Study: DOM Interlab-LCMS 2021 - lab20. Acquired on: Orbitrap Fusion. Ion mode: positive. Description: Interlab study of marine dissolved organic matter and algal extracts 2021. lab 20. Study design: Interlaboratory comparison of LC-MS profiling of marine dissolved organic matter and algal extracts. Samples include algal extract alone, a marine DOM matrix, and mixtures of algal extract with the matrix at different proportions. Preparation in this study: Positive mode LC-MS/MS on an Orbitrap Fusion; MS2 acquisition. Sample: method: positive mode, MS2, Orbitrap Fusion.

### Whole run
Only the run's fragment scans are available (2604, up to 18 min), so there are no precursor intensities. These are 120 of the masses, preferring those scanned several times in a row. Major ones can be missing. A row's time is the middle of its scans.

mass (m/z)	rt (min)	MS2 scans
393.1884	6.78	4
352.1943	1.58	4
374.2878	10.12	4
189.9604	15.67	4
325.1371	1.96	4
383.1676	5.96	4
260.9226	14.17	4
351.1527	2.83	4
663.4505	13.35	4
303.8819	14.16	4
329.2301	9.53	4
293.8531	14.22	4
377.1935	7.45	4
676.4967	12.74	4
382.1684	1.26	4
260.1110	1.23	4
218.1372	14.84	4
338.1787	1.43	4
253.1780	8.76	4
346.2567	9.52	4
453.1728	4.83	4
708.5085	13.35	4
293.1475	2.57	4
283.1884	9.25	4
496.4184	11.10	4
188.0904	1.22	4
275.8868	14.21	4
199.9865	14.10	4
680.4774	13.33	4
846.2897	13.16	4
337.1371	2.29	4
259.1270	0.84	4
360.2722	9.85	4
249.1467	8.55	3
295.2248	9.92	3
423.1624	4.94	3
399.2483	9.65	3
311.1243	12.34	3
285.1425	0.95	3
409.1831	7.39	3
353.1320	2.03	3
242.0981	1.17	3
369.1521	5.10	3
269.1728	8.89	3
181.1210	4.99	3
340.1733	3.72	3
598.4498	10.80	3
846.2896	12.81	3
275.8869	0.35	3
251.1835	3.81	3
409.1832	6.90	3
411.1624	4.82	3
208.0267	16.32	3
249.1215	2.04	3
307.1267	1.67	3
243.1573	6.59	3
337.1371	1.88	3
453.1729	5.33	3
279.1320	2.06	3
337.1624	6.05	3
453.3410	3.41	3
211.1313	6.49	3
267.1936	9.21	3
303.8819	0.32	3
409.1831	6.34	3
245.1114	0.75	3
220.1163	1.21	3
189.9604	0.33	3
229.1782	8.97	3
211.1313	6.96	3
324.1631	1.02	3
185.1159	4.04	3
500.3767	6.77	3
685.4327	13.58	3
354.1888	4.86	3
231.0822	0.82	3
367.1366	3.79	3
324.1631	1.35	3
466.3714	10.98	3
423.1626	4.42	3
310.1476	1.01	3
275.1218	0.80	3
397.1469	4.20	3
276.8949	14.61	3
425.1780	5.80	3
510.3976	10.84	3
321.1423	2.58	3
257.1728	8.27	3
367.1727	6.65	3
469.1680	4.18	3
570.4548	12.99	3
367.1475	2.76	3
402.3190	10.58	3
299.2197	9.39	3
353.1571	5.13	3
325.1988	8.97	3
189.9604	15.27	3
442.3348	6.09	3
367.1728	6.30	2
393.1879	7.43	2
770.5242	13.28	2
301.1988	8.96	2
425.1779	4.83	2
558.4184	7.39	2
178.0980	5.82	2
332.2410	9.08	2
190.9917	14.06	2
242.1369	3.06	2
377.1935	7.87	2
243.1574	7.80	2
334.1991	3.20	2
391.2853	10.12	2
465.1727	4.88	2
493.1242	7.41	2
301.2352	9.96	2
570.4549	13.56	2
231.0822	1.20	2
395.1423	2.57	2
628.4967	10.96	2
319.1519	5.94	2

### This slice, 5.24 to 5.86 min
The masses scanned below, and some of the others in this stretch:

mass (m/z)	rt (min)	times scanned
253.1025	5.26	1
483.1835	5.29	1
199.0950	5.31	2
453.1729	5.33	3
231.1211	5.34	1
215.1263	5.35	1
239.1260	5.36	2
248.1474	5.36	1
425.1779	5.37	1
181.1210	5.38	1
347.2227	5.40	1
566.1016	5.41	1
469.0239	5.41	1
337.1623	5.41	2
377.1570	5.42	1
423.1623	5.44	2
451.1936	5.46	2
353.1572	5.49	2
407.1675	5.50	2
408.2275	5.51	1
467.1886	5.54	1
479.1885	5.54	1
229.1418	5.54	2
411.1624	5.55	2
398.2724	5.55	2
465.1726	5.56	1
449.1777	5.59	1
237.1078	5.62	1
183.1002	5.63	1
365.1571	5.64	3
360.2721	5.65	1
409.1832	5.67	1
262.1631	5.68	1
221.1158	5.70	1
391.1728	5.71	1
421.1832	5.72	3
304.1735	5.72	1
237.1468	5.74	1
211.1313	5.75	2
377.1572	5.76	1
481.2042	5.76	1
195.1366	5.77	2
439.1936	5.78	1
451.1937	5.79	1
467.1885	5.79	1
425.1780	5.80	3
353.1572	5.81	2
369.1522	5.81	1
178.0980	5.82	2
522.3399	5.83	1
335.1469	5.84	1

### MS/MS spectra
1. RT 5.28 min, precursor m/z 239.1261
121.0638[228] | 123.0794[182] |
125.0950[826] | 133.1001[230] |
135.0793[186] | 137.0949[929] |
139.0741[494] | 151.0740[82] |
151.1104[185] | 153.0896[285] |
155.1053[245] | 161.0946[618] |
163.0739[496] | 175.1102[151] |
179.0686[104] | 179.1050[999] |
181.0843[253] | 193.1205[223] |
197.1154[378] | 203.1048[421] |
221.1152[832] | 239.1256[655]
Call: C13H19O4+; most likely C13H18O4 as [M+H]+. No structure assigned. Estimated probability 0.92.
Peak assignments:
  m/z 239.1256 C13H19O4+ precursor
  m/z 221.1152 C13H17O3+ (H2O lost)
  m/z 203.1048 C13H15O2+ (2 H2O lost)
  m/z 197.1154 C11H17O3+ (C2H2O lost)
  m/z 193.1205 C12H17O2+ (CH2O2 lost)
  m/z 181.0843 C10H13O3+ (C3H6O lost)
  m/z 179.1050 C11H15O2+ (C2H4O2 lost)
  m/z 179.0686 C10H11O3+ (C3H8O lost)
  m/z 175.1102 C12H15O+ (CH2O2 + H2O lost)
  m/z 163.0739 C10H11O2+ (C3H8O2 lost)
  m/z 161.0946 C11H13O+ (C2H6O3 lost)
  m/z 155.1053 C9H15O2+ (C4H4O2 lost)
  m/z 153.0896 C9H13O2+ (C4H6O2 lost)
  m/z 151.1104 C10H15O+ (C3H4O3 lost)
  m/z 151.0740 C9H11O2+ (C4H8O2 lost)
  m/z 139.0741 C8H11O2+ (C5H8O2 lost)
  m/z 137.0949 C9H13O+ (C4H6O3 lost)
  m/z 135.0793 C9H11O+ (C4H8O3 lost)
  m/z 133.1001 C10H13+ (C3H6O4 lost)
  m/z 125.0950 C8H13O+ (C5H6O3 lost)
  m/z 123.0794 C8H11O+ (C5H8O3 lost)
  m/z 121.0638 C8H9O+ (C5H10O3 lost)

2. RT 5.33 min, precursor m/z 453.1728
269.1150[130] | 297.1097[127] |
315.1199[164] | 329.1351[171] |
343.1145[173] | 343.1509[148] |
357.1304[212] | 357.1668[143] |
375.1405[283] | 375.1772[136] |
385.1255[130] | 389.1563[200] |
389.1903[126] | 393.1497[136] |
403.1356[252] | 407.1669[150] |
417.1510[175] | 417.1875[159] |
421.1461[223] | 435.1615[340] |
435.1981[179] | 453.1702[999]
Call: C22H29O10+; most likely C22H28O10 as [M+H]+. No structure assigned. Estimated probability 0.85.
Peak assignments:
  m/z 453.1702 C22H29O10+ precursor
  m/z 435.1615 C22H27O9+ (H2O lost)
  m/z 421.1461 C21H25O9+ (CH4O lost)
  m/z 417.1510 C22H25O8+ (2 H2O lost)
  m/z 407.1669 C21H27O8+ (CH2O2 lost)
  m/z 403.1356 C21H23O8+
  m/z 393.1497 C20H25O8+ (C2H4O2 lost)
  m/z 389.1563 C21H25O7+ (CH2O2 + H2O lost)
  m/z 385.1255 C21H21O7+
  m/z 375.1772 C21H27O6+ (CH2O4 lost)
  m/z 375.1405 C20H23O7+ (C2H6O3 lost)
  m/z 357.1668 C21H25O5+ (CH4O5 lost)
  m/z 357.1304 C20H21O6+
  m/z 343.1509 C20H23O5+ (C2H6O5 lost)
  m/z 343.1145 C19H19O6+
  m/z 329.1351 C19H21O5+ (C3H8O5 lost)
  m/z 315.1199 C18H19O5+ (C4H10O5 lost)
  m/z 269.1150 C17H17O3+ (C5H12O7 lost)

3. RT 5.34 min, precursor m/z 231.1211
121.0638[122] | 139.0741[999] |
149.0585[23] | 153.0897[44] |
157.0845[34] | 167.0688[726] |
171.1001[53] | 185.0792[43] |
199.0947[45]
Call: C11H19O5+; most likely C11H18O5 as [M+H]+. No structure assigned. Estimated probability 0.97.
Ranked candidates for C11H18O5 [M+H]+:
  dimethyl 4-oxononanedioate, COC(=O)CCCCC(=O)CCC(=O)OC, p=18%
  other, p=82%
Peak assignments:
  m/z 199.0947 C10H15O4+ (CH4O lost)
  m/z 185.0792 C9H13O4+ (C2H6O lost)
  m/z 171.1001 C9H15O3+ (C2H4O2 lost)
  m/z 167.0688 C9H11O3+
  m/z 153.0897 C9H13O2+ (C2H6O3 lost)
  m/z 139.0741 C8H11O2+ (C3H8O3 lost)
  m/z 121.0638 C8H9O+

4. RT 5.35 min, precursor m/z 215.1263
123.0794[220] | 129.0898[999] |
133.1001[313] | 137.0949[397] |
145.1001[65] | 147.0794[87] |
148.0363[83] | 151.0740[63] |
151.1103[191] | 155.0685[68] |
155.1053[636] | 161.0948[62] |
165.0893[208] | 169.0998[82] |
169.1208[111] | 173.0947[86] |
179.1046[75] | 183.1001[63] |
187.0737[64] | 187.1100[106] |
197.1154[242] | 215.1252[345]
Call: C11H19O4+; most likely C11H18O4 as [M+H]+. No structure assigned. Estimated probability 0.92.
Peak assignments:
  m/z 215.1252 C11H19O4+ precursor
  m/z 197.1154 C11H17O3+ (H2O lost)
  m/z 183.1001 C10H15O3+ (CH4O lost)
  m/z 179.1046 C11H15O2+ (2 H2O lost)
  m/z 169.1208 C10H17O2+ (CH2O2 lost)
  m/z 165.0893 C10H13O2+
  m/z 161.0948 C11H13O+ (3 H2O lost)
  m/z 155.1053 C9H15O2+ (C2H4O2 lost)
  m/z 155.0685 C8H11O3+ (C3H8O lost)
  m/z 151.1103 C10H15O+ (CH2O2 + H2O lost)
  m/z 151.0740 C9H11O2+
  m/z 147.0794 C10H11O+
  m/z 137.0949 C9H13O+ (C2H6O3 lost)
  m/z 133.1001 C10H13+
  m/z 129.0898 C7H13O2+ (C4H6O2 lost)
  m/z 123.0794 C8H11O+ (C3H8O3 lost)

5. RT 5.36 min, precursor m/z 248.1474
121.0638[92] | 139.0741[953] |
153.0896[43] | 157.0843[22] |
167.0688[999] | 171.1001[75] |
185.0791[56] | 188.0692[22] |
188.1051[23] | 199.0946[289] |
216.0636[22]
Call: Elutes with scan 3, and together they fit one molecule, C11H18O5, as [M+H]+ there and [M+NH4]+ here. That would make the ion C11H22NO5+.
Peak assignments:
  m/z 199.0946 C10H15O4+
  m/z 185.0791 C9H13O4+
  m/z 171.1001 C9H15O3+ (C2H7NO2 lost)
  m/z 167.0688 C9H11O3+
  m/z 153.0896 C9H13O2+
  m/z 139.0741 C8H11O2+
  m/z 121.0638 C8H9O+

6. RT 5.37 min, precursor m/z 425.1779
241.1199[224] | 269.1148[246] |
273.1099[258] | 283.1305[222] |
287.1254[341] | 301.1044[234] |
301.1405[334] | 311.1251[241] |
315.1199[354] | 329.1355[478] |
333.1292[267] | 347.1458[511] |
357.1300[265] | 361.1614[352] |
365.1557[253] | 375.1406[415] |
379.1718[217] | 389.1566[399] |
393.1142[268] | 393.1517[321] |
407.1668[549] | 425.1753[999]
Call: C21H29O9+; most likely C21H28O9 as [M+H]+. No structure assigned. Estimated probability 0.90.
Peak assignments:
  m/z 425.1753 C21H29O9+ precursor
  m/z 407.1668 C21H27O8+ (H2O lost)
  m/z 393.1517 C20H25O8+ (CH4O lost)
  m/z 389.1566 C21H25O7+ (2 H2O lost)
  m/z 379.1718 C20H27O7+ (CH2O2 lost)
  m/z 375.1406 C20H23O7+
  m/z 365.1557 C19H25O7+ (C2H4O2 lost)
  m/z 361.1614 C20H25O6+ (CH2O2 + H2O lost)
  m/z 357.1300 C20H21O6+
  m/z 347.1458 C19H23O6+ (C2H6O3 lost)
  m/z 329.1355 C19H21O5+
  m/z 315.1199 C18H19O5+
  m/z 311.1251 C19H19O4+
  m/z 301.1405 C18H21O4+ (C3H8O5 lost)
  m/z 287.1254 C17H19O4+ (C4H10O5 lost)
  m/z 283.1305 C18H19O3+
  m/z 273.1099 C16H17O4+ (C5H12O5 lost)
  m/z 241.1199 C16H17O2+ (C5H12O7 lost)

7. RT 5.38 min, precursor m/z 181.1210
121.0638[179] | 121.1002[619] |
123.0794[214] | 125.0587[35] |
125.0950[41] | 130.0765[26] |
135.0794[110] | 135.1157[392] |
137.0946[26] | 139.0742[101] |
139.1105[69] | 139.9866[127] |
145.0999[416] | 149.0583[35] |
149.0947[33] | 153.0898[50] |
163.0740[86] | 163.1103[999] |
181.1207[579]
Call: The ion is C11H17O2+. Estimated probability 1.00.
Ranked candidates for C11H16O2 [M+H]+:
  Dihydroactinidiolide, CC1(C)CCCC2(C)OC(=O)C=C12, p=23%
  4,4-dimethyl-2-(2-oxopropyl)cyclohex-2-en-1-one, CC(=O)CC1=CC(C)(C)CCC1=O, p=3%
  other, p=74%
Peak assignments:
  m/z 181.1207 C11H17O2+ precursor
  m/z 163.1103 C11H15O+ (H2O lost)
  m/z 153.0898 C9H13O2+ (C2H4 lost)
  m/z 145.0999 C11H13+ (2 H2O lost)
  m/z 139.1105 C9H15O+ (C2H2O lost)
  m/z 139.0742 C8H11O2+ (C3H6 lost)
  m/z 135.1157 C10H15+ (CH2O2 lost)
  m/z 135.0794 C9H11O+ (C2H6O lost)
  m/z 125.0950 C8H13O+ (C3H4O lost)
  m/z 123.0794 C8H11O+ (C3H6O lost)
  m/z 121.1002 C9H13+ (C2H4O2 lost)
  m/z 121.0638 C8H9O+ (C3H8O lost)

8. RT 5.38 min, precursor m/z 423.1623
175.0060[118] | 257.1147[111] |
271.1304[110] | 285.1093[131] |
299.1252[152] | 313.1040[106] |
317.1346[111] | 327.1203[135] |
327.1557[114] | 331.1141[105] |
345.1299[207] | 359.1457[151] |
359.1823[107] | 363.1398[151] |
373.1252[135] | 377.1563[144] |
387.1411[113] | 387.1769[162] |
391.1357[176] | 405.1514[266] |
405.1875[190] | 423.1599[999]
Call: C21H27O9+; most likely C21H26O9 as [M+H]+. No structure assigned. Estimated probability 0.86.
Peak assignments:
  m/z 423.1599 C21H27O9+ precursor
  m/z 405.1514 C21H25O8+ (H2O lost)
  m/z 391.1357 C20H23O8+ (CH4O lost)
  m/z 387.1411 C21H23O7+ (2 H2O lost)
  m/z 377.1563 C20H25O7+ (CH2O2 lost)
  m/z 373.1252 C20H21O7+
  m/z 363.1398 C19H23O7+ (C2H4O2 lost)
  m/z 359.1457 C20H23O6+ (CH2O2 + H2O lost)
  m/z 345.1299 C19H21O6+ (C2H6O3 lost)
  m/z 331.1141 C18H19O6+ (C3H8O3 lost)
  m/z 327.1557 C20H23O4+ (CH4O5 lost)
  m/z 327.1203 C19H19O5+
  m/z 317.1346 C18H21O5+ (C3H6O4 lost)
  m/z 313.1040 C18H17O5+
  m/z 299.1252 C18H19O4+ (C3H8O5 lost)
  m/z 285.1093 C17H17O4+ (C4H10O5 lost)
  m/z 271.1304 C17H19O3+ (C4H8O6 lost)
  m/z 257.1147 C16H17O3+ (C5H10O6 lost)

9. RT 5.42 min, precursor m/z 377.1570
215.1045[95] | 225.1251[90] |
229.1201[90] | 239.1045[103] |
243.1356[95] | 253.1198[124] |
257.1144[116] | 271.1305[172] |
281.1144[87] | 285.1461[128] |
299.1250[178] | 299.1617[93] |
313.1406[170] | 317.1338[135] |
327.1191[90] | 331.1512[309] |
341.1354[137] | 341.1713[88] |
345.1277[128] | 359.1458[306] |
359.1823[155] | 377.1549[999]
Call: The ion is C20H25O7+. Estimated probability 0.99.
Peak assignments:
  m/z 377.1549 C20H25O7+ precursor
  m/z 359.1458 C20H23O6+ (H2O lost)
  m/z 341.1354 C20H21O5+ (2 H2O lost)
  m/z 331.1512 C19H23O5+ (CH2O2 lost)
  m/z 327.1191 C19H19O5+
  m/z 313.1406 C19H21O4+ (CH2O2 + H2O lost)
  m/z 299.1617 C19H23O3+ (CH2O4 lost)
  m/z 299.1250 C18H19O4+ (C2H6O3 lost)
  m/z 285.1461 C18H21O3+ (C2H4O4 lost)
  m/z 281.1144 C18H17O3+
  m/z 271.1305 C17H19O3+ (C3H6O4 lost)
  m/z 257.1144 C16H17O3+ (C4H8O4 lost)
  m/z 253.1198 C17H17O2+ (C3H8O5 lost)
  m/z 243.1356 C16H19O2+ (C4H6O5 lost)
  m/z 239.1045 C16H15O2+ (C4H10O5 lost)
  m/z 229.1201 C15H17O2+ (C5H8O5 lost)
  m/z 225.1251 C16H17O+ (C4H8O6 lost)
  m/z 215.1045 C14H15O2+ (C6H10O5 lost)

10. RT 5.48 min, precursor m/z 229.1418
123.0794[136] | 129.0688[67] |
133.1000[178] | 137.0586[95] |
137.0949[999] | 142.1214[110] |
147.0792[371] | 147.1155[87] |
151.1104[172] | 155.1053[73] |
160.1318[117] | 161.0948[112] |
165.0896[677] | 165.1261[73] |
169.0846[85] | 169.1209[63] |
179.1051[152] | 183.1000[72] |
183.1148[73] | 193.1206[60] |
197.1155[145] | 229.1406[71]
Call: C12H21O4+; most likely C12H20O4 as [M+H]+. No structure assigned. Estimated probability 0.96.
Peak assignments:
  m/z 229.1406 C12H21O4+ precursor
  m/z 197.1155 C11H17O3+ (CH4O lost)
  m/z 193.1206 C12H17O2+ (2 H2O lost)
  m/z 183.1000 C10H15O3+ (C2H6O lost)
  m/z 179.1051 C11H15O2+
  m/z 169.1209 C10H17O2+ (C2H4O2 lost)
  m/z 169.0846 C9H13O3+ (C3H8O lost)
  m/z 165.1261 C11H17O+ (CH2O2 + H2O lost)
  m/z 165.0896 C10H13O2+
  m/z 161.0948 C11H13O+
  m/z 155.1053 C9H15O2+ (C3H6O2 lost)
  m/z 151.1104 C10H15O+ (C2H6O3 lost)
  m/z 147.1155 C11H15+
  m/z 147.0792 C10H11O+
  m/z 137.0949 C9H13O+ (C3H8O3 lost)
  m/z 133.1000 C10H13+
  m/z 129.0688 C10H9+
  m/z 123.0794 C8H11O+ (C4H10O3 lost)

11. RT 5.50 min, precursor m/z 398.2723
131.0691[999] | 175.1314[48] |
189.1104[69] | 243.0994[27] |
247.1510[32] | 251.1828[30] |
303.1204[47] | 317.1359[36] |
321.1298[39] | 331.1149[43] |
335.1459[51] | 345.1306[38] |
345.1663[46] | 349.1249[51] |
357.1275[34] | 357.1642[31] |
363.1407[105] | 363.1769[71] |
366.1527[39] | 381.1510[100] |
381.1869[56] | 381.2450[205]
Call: C18H40NO8+; most likely C18H36O8 as [M+NH4]+. No structure assigned. Estimated probability 0.98. Class: Organooxygen compounds.
Peak assignments:
  m/z 381.2450 C18H37O8+ (NH3 lost)
  m/z 189.1104 C9H17O4+
  m/z 175.1314 C9H19O3+
  m/z 131.0691 C6H11O3+

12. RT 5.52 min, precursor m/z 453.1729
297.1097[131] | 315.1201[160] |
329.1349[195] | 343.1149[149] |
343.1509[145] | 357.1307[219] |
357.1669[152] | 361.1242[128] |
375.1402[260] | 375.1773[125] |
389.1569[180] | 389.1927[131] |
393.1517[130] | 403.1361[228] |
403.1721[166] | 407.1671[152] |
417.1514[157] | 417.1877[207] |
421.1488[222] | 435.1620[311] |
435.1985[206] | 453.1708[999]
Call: C22H29O10+; most likely C22H28O10 as [M+H]+. No structure assigned. Estimated probability 0.84.
Peak assignments:
  m/z 453.1708 C22H29O10+ precursor
  m/z 435.1620 C22H27O9+ (H2O lost)
  m/z 417.1514 C22H25O8+ (2 H2O lost)
  m/z 407.1671 C21H27O8+ (CH2O2 lost)
  m/z 403.1361 C21H23O8+
  m/z 393.1517 C20H25O8+ (C2H4O2 lost)
  m/z 389.1569 C21H25O7+ (CH2O2 + H2O lost)
  m/z 375.1773 C21H27O6+ (CH2O4 lost)
  m/z 375.1402 C20H23O7+ (C2H6O3 lost)
  m/z 361.1242 C19H21O7+ (C3H8O3 lost)
  m/z 357.1669 C21H25O5+ (CH4O5 lost)
  m/z 357.1307 C20H21O6+
  m/z 343.1509 C20H23O5+ (C2H6O5 lost)
  m/z 343.1149 C19H19O6+
  m/z 329.1349 C19H21O5+ (C3H8O5 lost)
  m/z 315.1201 C18H19O5+ (C4H10O5 lost)

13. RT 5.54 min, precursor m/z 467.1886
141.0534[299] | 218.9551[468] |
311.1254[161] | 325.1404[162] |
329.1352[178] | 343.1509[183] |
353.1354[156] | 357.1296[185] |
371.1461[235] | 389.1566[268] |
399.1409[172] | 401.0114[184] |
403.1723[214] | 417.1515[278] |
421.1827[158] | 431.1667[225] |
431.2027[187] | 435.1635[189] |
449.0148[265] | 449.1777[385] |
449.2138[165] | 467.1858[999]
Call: C23H31O10+; most likely C23H30O10 as [M+H]+. No structure assigned. A better scan would help confirm this. Estimated probability 0.81.
Peak assignments:
  m/z 467.1858 C23H31O10+ precursor
  m/z 449.1777 C23H29O9+ (H2O lost)
  m/z 431.1667 C23H27O8+ (2 H2O lost)
  m/z 421.1827 C22H29O8+ (CH2O2 lost)
  m/z 417.1515 C22H25O8+
  m/z 403.1723 C22H27O7+ (CH2O2 + H2O lost)
  m/z 399.1409 C22H23O7+
  m/z 389.1566 C21H25O7+ (C2H6O3 lost)
  m/z 371.1461 C21H23O6+
  m/z 357.1296 C20H21O6+
  m/z 353.1354 C21H21O5+
  m/z 343.1509 C20H23O5+ (C3H8O5 lost)
  m/z 329.1352 C19H21O5+ (C4H10O5 lost)
  m/z 325.1404 C20H21O4+
  m/z 141.0534 C7H9O3+

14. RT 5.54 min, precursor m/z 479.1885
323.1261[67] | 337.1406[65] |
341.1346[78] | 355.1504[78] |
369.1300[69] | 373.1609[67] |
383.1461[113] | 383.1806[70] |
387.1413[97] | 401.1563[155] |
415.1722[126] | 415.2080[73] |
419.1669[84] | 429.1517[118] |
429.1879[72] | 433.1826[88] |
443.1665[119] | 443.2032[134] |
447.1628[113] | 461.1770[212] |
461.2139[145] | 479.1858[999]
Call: C24H31O10+; most likely C24H30O10 as [M+H]+. No structure assigned. Estimated probability 0.81.
Peak assignments:
  m/z 479.1858 C24H31O10+ precursor
  m/z 461.1770 C24H29O9+ (H2O lost)
  m/z 443.1665 C24H27O8+ (2 H2O lost)
  m/z 433.1826 C23H29O8+ (CH2O2 lost)
  m/z 429.1517 C23H25O8+
  m/z 419.1669 C22H27O8+ (C2H4O2 lost)
  m/z 415.1722 C23H27O7+ (CH2O2 + H2O lost)
  m/z 401.1563 C22H25O7+ (C2H6O3 lost)
  m/z 387.1413 C21H23O7+ (C3H8O3 lost)
  m/z 383.1461 C22H23O6+
  m/z 373.1609 C21H25O6+ (C3H6O4 lost)
  m/z 369.1300 C21H21O6+
  m/z 355.1504 C21H23O5+ (C3H8O5 lost)
  m/z 341.1346 C20H21O5+ (C4H10O5 lost)
  m/z 337.1406 C21H21O4+

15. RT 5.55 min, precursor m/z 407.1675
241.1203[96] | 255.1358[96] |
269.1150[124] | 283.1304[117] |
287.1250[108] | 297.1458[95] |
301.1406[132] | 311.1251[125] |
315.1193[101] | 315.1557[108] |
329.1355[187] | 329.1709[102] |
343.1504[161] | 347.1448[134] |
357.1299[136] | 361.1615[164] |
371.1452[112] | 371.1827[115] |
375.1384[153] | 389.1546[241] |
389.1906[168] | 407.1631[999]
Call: Losses from the precursor: 2 H2O to 371.1452, CH2O2 to 361.1615, CH2O2 + H2O to 343.1504. No confident formula. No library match.

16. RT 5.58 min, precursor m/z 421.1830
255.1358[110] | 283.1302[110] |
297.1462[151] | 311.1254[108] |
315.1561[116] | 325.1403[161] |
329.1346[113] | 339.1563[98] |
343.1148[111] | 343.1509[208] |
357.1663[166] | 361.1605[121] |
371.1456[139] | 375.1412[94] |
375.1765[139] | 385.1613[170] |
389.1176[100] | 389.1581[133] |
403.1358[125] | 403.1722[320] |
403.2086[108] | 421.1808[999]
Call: The ion is C22H29O8+. Estimated probability 0.99.
Peak assignments:
  m/z 421.1808 C22H29O8+ precursor
  m/z 403.1722 C22H27O7+ (H2O lost)
  m/z 385.1613 C22H25O6+ (2 H2O lost)
  m/z 375.1765 C21H27O6+ (CH2O2 lost)
  m/z 375.1412 C20H23O7+ (C2H6O lost)
  m/z 371.1456 C21H23O6+
  m/z 361.1605 C20H25O6+ (C2H4O2 lost)
  m/z 357.1663 C21H25O5+ (CH2O2 + H2O lost)
  m/z 343.1509 C20H23O5+ (C2H6O3 lost)
  m/z 343.1148 C19H19O6+
  m/z 339.1563 C21H23O4+
  m/z 329.1346 C19H21O5+ (C3H8O3 lost)
  m/z 325.1403 C20H21O4+
  m/z 315.1561 C19H23O4+ (C3H6O4 lost)
  m/z 311.1254 C19H19O4+
  m/z 297.1462 C19H21O3+ (C3H8O5 lost)
  m/z 283.1302 C18H19O3+ (C4H10O5 lost)
  m/z 255.1358 C17H19O2+ (C5H10O6 lost)

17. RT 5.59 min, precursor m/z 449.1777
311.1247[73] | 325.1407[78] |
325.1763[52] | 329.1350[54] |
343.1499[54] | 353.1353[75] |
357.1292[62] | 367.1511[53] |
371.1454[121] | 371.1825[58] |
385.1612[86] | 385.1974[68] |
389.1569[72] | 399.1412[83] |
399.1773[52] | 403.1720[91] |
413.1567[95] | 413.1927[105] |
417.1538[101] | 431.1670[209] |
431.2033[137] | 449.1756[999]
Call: Comes out with scan 13, and together they fit one molecule, C23H30O10, as [M+H]+ there and [M+H-H2O]+ here. The ion is then C23H29O9+.
Peak assignments:
  m/z 449.1756 C23H29O9+ precursor
  m/z 431.1670 C23H27O8+ (H2O lost)
  m/z 413.1567 C23H25O7+ (2 H2O lost)
  m/z 403.1720 C22H27O7+ (CH2O2 lost)
  m/z 399.1412 C22H23O7+
  m/z 389.1569 C21H25O7+ (C2H4O2 lost)
  m/z 385.1612 C22H25O6+ (CH2O2 + H2O lost)
  m/z 371.1825 C22H27O5+ (CH2O4 lost)
  m/z 371.1454 C21H23O6+ (C2H6O3 lost)
  m/z 367.1511 C22H23O5+
  m/z 357.1292 C20H21O6+ (C3H8O3 lost)
  m/z 353.1353 C21H21O5+
  m/z 329.1350 C19H21O5+ (C4H8O4 lost)
  m/z 325.1763 C21H25O3+ (C2H4O6 lost)
  m/z 325.1407 C20H21O4+ (C3H8O5 lost)
  m/z 311.1247 C19H19O4+ (C4H10O5 lost)

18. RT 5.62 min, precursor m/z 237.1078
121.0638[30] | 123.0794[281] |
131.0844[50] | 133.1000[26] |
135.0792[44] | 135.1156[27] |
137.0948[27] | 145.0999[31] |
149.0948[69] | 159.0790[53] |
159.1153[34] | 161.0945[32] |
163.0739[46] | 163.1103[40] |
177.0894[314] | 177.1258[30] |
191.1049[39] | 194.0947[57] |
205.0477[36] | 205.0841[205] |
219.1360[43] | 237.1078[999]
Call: C11H18NaO4+; most likely C11H18O4 as [M+Na]+. No structure assigned. Another ion of the same compound would help confirm this. Estimated probability 0.92.
Peak assignments:
  m/z 237.1078 C11H18NaO4+ precursor
  m/z 177.0894 C11H13O2+
  m/z 163.1103 C11H15O+
  m/z 163.0739 C10H11O2+
  m/z 161.0945 C11H13O+
  m/z 159.0790 C11H11O+
  m/z 149.0948 C10H13O+
  m/z 145.0999 C11H13+
  m/z 137.0948 C9H13O+ (C2H5NaO3 lost)
  m/z 135.1156 C10H15+ (CH3NaO4 lost)
  m/z 135.0792 C9H11O+
  m/z 133.1000 C10H13+
  m/z 131.0844 C10H11+
  m/z 123.0794 C8H11O+ (C3H7NaO3 lost)
  m/z 121.0638 C8H9O+

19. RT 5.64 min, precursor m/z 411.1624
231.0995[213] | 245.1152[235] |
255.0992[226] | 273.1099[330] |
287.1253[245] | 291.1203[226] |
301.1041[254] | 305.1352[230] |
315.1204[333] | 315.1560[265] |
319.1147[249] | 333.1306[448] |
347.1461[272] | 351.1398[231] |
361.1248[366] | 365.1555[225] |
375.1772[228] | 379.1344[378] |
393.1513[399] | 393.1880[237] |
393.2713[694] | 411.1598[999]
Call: C20H27O9+; most likely C20H26O9 as [M+H]+. No structure assigned. Estimated probability 0.93.
Peak assignments:
  m/z 411.1598 C20H27O9+ precursor
  m/z 393.1513 C20H25O8+ (H2O lost)
  m/z 379.1344 C19H23O8+ (CH4O lost)
  m/z 365.1555 C19H25O7+ (CH2O2 lost)
  m/z 361.1248 C19H21O7+
  m/z 351.1398 C18H23O7+ (C2H4O2 lost)
  m/z 347.1461 C19H23O6+ (CH2O2 + H2O lost)
  m/z 333.1306 C18H21O6+ (C2H6O3 lost)
  m/z 319.1147 C17H19O6+ (C3H8O3 lost)
  m/z 315.1560 C19H23O4+ (CH4O5 lost)
  m/z 315.1204 C18H19O5+
  m/z 305.1352 C17H21O5+ (C3H6O4 lost)
  m/z 301.1041 C17H17O5+
  m/z 291.1203 C16H19O5+ (C4H8O4 lost)
  m/z 287.1253 C17H19O4+ (C3H8O5 lost)
  m/z 273.1099 C16H17O4+ (C4H10O5 lost)
  m/z 245.1152 C15H17O3+ (C5H10O6 lost)
  m/z 231.0995 C14H15O3+ (C6H12O6 lost)

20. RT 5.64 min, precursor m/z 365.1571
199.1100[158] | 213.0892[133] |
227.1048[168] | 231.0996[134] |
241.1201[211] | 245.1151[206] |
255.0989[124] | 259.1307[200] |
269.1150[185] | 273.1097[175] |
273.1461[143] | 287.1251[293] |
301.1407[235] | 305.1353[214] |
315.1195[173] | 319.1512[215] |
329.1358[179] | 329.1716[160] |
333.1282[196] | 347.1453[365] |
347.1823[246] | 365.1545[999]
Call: C19H25O7+; most likely C19H24O7 as [M+H]+. No structure assigned. Estimated probability 0.89.
Peak assignments:
  m/z 365.1545 C19H25O7+ precursor
  m/z 347.1453 C19H23O6+ (H2O lost)
  m/z 329.1358 C19H21O5+ (2 H2O lost)
  m/z 319.1512 C18H23O5+ (CH2O2 lost)
  m/z 315.1195 C18H19O5+
  m/z 305.1353 C17H21O5+ (C2H4O2 lost)
  m/z 301.1407 C18H21O4+ (CH2O2 + H2O lost)
  m/z 287.1251 C17H19O4+ (C2H6O3 lost)
  m/z 273.1461 C17H21O3+ (C2H4O4 lost)
  m/z 273.1097 C16H17O4+ (C3H8O3 lost)
  m/z 269.1150 C17H17O3+
  m/z 259.1307 C16H19O3+ (C3H6O4 lost)
  m/z 255.0989 C16H15O3+
  m/z 245.1151 C15H17O3+ (C4H8O4 lost)
  m/z 241.1201 C16H17O2+ (C3H8O5 lost)
  m/z 231.0996 C14H15O3+ (C5H10O4 lost)
  m/z 227.1048 C15H15O2+ (C4H10O5 lost)
  m/z 213.0892 C14H13O2+ (C5H12O5 lost)
  m/z 199.1100 C14H15O+ (C5H10O6 lost)

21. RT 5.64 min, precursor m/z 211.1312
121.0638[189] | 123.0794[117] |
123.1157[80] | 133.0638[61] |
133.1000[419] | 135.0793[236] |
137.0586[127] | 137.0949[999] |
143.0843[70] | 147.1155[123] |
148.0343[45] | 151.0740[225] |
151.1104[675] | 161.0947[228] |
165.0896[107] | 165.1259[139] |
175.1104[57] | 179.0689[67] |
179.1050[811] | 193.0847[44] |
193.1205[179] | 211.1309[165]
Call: The ion is C12H19O3+. Estimated probability 1.00.
Peak assignments:
  m/z 211.1309 C12H19O3+ precursor
  m/z 193.1205 C12H17O2+ (H2O lost)
  m/z 179.1050 C11H15O2+ (CH4O lost)
  m/z 175.1104 C12H15O+ (2 H2O lost)
  m/z 165.1259 C11H17O+ (CH2O2 lost)
  m/z 165.0896 C10H13O2+ (C2H6O lost)
  m/z 161.0947 C11H13O+
  m/z 151.1104 C10H15O+ (C2H4O2 lost)
  m/z 151.0740 C9H11O2+ (C3H8O lost)
  m/z 147.1155 C11H15+ (CH2O2 + H2O lost)
  m/z 143.0843 C11H11+
  m/z 137.0949 C9H13O+ (C3H6O2 lost)
  m/z 137.0586 C8H9O2+ (C4H10O lost)
  m/z 135.0793 C9H11O+ (C3H8O2 lost)
  m/z 133.1000 C10H13+ (C2H6O3 lost)
  m/z 133.0638 C9H9O+
  m/z 123.1157 C9H15+ (C3H4O3 lost)
  m/z 123.0794 C8H11O+ (C4H8O2 lost)
  m/z 121.0638 C8H9O+ (C4H10O2 lost)

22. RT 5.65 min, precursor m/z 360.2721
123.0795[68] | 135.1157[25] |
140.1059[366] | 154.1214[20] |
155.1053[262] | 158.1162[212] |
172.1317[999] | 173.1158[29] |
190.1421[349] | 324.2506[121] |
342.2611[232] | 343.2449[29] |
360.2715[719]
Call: C19H38NO5+; most likely C19H37NO5 as [M+H]+. No structure assigned. Estimated probability 0.95.
Peak assignments:
  m/z 360.2715 C19H38NO5+ precursor
  m/z 342.2611 C19H36NO4+ (H2O lost)
  m/z 324.2506 C19H34NO3+ (2 H2O lost)
  m/z 190.1421 C9H20NO3+ (C10H18O2 lost)
  m/z 172.1317 C9H18NO2+ (C10H20O3 lost)
  m/z 158.1162 C8H16NO2+
  m/z 155.1053 C9H15O2+
  m/z 140.1059 C8H14NO+
  m/z 123.0795 C8H11O+

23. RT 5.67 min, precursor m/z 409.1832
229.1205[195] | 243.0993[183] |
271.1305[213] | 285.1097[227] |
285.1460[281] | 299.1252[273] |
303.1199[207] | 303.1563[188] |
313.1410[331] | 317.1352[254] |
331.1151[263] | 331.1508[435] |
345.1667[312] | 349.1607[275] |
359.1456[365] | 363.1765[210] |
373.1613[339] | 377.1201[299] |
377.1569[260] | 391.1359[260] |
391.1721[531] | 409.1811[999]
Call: C21H29O8+; most likely C21H28O8 as [M+H]+. No structure assigned. Estimated probability 0.91.
Peak assignments:
  m/z 409.1811 C21H29O8+ precursor
  m/z 391.1721 C21H27O7+ (H2O lost)
  m/z 377.1569 C20H25O7+ (CH4O lost)
  m/z 373.1613 C21H25O6+ (2 H2O lost)
  m/z 363.1765 C20H27O6+ (CH2O2 lost)
  m/z 359.1456 C20H23O6+
  m/z 349.1607 C19H25O6+ (C2H4O2 lost)
  m/z 345.1667 C20H25O5+ (CH2O2 + H2O lost)
  m/z 331.1508 C19H23O5+ (C2H6O3 lost)
  m/z 331.1151 C18H19O6+
  m/z 317.1352 C18H21O5+ (C3H8O3 lost)
  m/z 313.1410 C19H21O4+
  m/z 303.1563 C18H23O4+ (C3H6O4 lost)
  m/z 303.1199 C17H19O5+ (C4H10O3 lost)
  m/z 299.1252 C18H19O4+
  m/z 285.1460 C18H21O3+ (C3H8O5 lost)
  m/z 271.1305 C17H19O3+ (C4H10O5 lost)
  m/z 243.0993 C15H15O3+ (C6H14O5 lost)
  m/z 229.1205 C15H17O2+ (C6H12O6 lost)

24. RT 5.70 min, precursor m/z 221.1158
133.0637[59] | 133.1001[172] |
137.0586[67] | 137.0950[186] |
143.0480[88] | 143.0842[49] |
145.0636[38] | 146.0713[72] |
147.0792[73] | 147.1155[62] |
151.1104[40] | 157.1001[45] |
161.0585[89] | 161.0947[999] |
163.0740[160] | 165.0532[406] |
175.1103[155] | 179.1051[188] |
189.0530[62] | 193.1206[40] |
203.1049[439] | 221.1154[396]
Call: The ion is C13H17O3+. Estimated probability 1.00.
Peak assignments:
  m/z 221.1154 C13H17O3+ precursor
  m/z 203.1049 C13H15O2+ (H2O lost)
  m/z 193.1206 C12H17O2+ (CO lost)
  m/z 179.1051 C11H15O2+ (C2H2O lost)
  m/z 175.1103 C12H15O+ (CH2O2 lost)
  m/z 165.0532 C9H9O3+ (C4H8 lost)
  m/z 163.0740 C10H11O2+ (C3H6O lost)
  m/z 161.0947 C11H13O+ (C2H4O2 lost)
  m/z 161.0585 C10H9O2+ (C3H8O lost)
  m/z 157.1001 C12H13+ (CH2O2 + H2O lost)
  m/z 147.1155 C11H15+ (C2H2O3 lost)
  m/z 147.0792 C10H11O+ (C3H6O2 lost)
  m/z 143.0842 C11H11+ (C2H6O3 lost)
  m/z 143.0480 C10H7O+
  m/z 137.0950 C9H13O+ (C4H4O2 lost)
  m/z 137.0586 C8H9O2+ (C5H8O lost)
  m/z 133.1001 C10H13+ (C3H4O3 lost)
  m/z 133.0637 C9H9O+ (C4H8O2 lost)

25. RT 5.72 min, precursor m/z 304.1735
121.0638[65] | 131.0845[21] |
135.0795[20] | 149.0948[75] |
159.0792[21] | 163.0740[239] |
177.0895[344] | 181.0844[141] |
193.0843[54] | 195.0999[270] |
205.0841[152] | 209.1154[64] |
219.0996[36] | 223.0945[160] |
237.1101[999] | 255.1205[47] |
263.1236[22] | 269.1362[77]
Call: C14H26NO6+; most likely C14H22O6 as [M+NH4]+. No structure assigned. Estimated probability 0.99.
Peak assignments:
  m/z 269.1362 C14H21O5+ (H2O + NH3 lost)
  m/z 255.1205 C13H19O5+
  m/z 237.1101 C13H17O4+
  m/z 223.0945 C12H15O4+
  m/z 209.1154 C12H17O3+
  m/z 205.0841 C12H13O3+
  m/z 195.0999 C11H15O3+
  m/z 193.0843 C11H13O3+
  m/z 177.0895 C11H13O2+
  m/z 163.0740 C10H11O2+
  m/z 149.0948 C10H13O+
  m/z 121.0638 C8H9O+

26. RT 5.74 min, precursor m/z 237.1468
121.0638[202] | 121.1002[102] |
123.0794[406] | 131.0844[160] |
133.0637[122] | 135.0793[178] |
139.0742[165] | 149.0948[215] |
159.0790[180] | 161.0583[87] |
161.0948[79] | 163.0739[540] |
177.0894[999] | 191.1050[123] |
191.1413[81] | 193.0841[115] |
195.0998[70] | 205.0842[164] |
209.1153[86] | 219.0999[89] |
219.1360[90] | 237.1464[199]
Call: The ion is C14H21O3+. Estimated probability 1.00.
Peak assignments:
  m/z 237.1464 C14H21O3+ precursor
  m/z 219.1360 C14H19O2+ (H2O lost)
  m/z 209.1153 C12H17O3+ (C2H4 lost)
  m/z 195.0998 C11H15O3+ (C3H6 lost)
  m/z 193.0841 C11H13O3+ (C3H8 lost)
  m/z 191.1413 C13H19O+ (CH2O2 lost)
  m/z 191.1050 C12H15O2+ (C2H6O lost)
  m/z 177.0894 C11H13O2+ (C3H8O lost)
  m/z 163.0739 C10H11O2+ (C4H10O lost)
  m/z 161.0948 C11H13O+ (C3H8O2 lost)
  m/z 159.0790 C11H11O+
  m/z 149.0948 C10H13O+ (C4H8O2 lost)
  m/z 139.0742 C8H11O2+ (C6H10O lost)
  m/z 135.0793 C9H11O+ (C5H10O2 lost)
  m/z 133.0637 C9H9O+ (C5H12O2 lost)
  m/z 131.0844 C10H11+ (C4H10O3 lost)
  m/z 123.0794 C8H11O+ (C6H10O2 lost)
  m/z 121.1002 C9H13+ (C5H8O3 lost)
  m/z 121.0638 C8H9O+ (C6H12O2 lost)

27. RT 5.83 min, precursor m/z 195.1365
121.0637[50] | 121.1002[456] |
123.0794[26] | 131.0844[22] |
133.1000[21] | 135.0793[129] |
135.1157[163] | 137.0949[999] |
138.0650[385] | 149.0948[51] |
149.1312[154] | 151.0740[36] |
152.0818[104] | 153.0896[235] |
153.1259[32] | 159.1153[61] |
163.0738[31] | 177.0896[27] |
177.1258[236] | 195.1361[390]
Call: C12H19O2+; most likely C12H18O2 as [M+H]+. No structure assigned. Estimated probability 0.83.
Peak assignments:
  m/z 195.1361 C12H19O2+ precursor
  m/z 177.1258 C12H17O+ (H2O lost)
  m/z 159.1153 C12H15+ (2 H2O lost)
  m/z 153.0896 C9H13O2+ (C3H6 lost)
  m/z 152.0818 C9H12O2+•
  m/z 149.1312 C11H17+ (CH2O2 lost)
  m/z 149.0948 C10H13O+ (C2H6O lost)
  m/z 137.0949 C9H13O+ (C3H6O lost)
  m/z 135.1157 C10H15+ (C2H4O2 lost)
  m/z 135.0793 C9H11O+ (C3H8O lost)
  m/z 121.1002 C9H13+ (C3H6O2 lost)
  m/z 121.0637 C8H9O+ (C4H10O lost)

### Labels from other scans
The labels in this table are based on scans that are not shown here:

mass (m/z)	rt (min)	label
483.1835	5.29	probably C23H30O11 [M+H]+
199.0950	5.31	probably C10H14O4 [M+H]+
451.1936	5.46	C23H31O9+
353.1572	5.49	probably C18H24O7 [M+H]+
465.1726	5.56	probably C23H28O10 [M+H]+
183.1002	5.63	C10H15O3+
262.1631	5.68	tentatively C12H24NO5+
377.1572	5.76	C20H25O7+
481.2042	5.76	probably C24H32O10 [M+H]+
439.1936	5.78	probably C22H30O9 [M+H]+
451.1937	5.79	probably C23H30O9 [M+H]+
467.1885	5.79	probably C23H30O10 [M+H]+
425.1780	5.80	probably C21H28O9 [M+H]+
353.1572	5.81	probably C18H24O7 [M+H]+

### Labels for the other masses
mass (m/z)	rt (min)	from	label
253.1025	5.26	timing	probably [M+Na]+ of the molecule that gives 231.1211 (C11H18O5)
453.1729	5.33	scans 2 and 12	probably C22H28O10 [M+H]+
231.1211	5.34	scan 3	probably C11H18O5 [M+H]+
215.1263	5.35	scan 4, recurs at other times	probably C11H18O4 [M+H]+ (perhaps background, or a peak's tail)
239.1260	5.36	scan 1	probably C13H18O4 [M+H]+
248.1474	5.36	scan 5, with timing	probably [M+NH4]+ of the molecule that gives 231.1211 (C11H18O5)
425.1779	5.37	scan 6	probably C21H28O9 [M+H]+
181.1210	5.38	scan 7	C11H17O2+
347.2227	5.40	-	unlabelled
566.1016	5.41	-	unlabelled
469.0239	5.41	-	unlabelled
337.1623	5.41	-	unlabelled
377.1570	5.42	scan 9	C20H25O7+
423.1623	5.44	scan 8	probably C21H26O9 [M+H]+
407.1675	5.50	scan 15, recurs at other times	unlabelled (perhaps background, or a peak's tail)
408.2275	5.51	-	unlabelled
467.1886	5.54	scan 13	probably C23H30O10 [M+H]+
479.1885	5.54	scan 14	probably C24H30O10 [M+H]+
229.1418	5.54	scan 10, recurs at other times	probably C12H20O4 [M+H]+ (perhaps background, or a peak's tail)
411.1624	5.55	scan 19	probably C20H26O9 [M+H]+
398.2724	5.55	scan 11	probably C18H36O8 [M+NH4]+
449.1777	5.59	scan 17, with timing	probably [M+H-H2O]+ of the molecule that gives 467.1886 (C23H30O10)
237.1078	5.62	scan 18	probably C11H18O4 [M+Na]+
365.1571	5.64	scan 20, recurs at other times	probably C19H24O7 [M+H]+ (perhaps background, or a peak's tail)
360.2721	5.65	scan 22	probably C19H37NO5 [M+H]+
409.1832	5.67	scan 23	probably C21H28O8 [M+H]+
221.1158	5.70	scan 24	C13H17O3+
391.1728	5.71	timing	probably [M+H-H2O]+ of the molecule that gives 409.1832 (C21H28O8)
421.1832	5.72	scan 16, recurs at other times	C22H29O8+ (perhaps background, or a peak's tail)
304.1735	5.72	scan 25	probably C14H22O6 [M+NH4]+
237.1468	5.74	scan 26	C14H21O3+
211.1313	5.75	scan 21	C12H19O3+
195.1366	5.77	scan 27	probably C12H18O2 [M+H]+
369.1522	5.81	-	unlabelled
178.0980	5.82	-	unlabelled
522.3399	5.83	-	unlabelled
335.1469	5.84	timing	probably [M+H-H2O]+ of the molecule that gives 353.1572 (C18H24O7)

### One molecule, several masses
- At 5.34 min, 3 masses probably come from one molecule, C11H18O5: 231.1211 [M+H]+, 253.1025 [M+Na]+ and 248.1474 [M+NH4]+.
- At 5.54 min, 2 masses probably come from one molecule, C23H30O10: 467.1886 [M+H]+ and 449.1777 [M+H-H2O]+.
- At 5.67 min, 2 masses probably come from one molecule, C21H28O8: 409.1832 [M+H]+ and 391.1728 [M+H-H2O]+.
- At 5.81 min, 2 masses probably come from one molecule, C18H24O7: 353.1572 [M+H]+ and 335.1469 [M+H-H2O]+.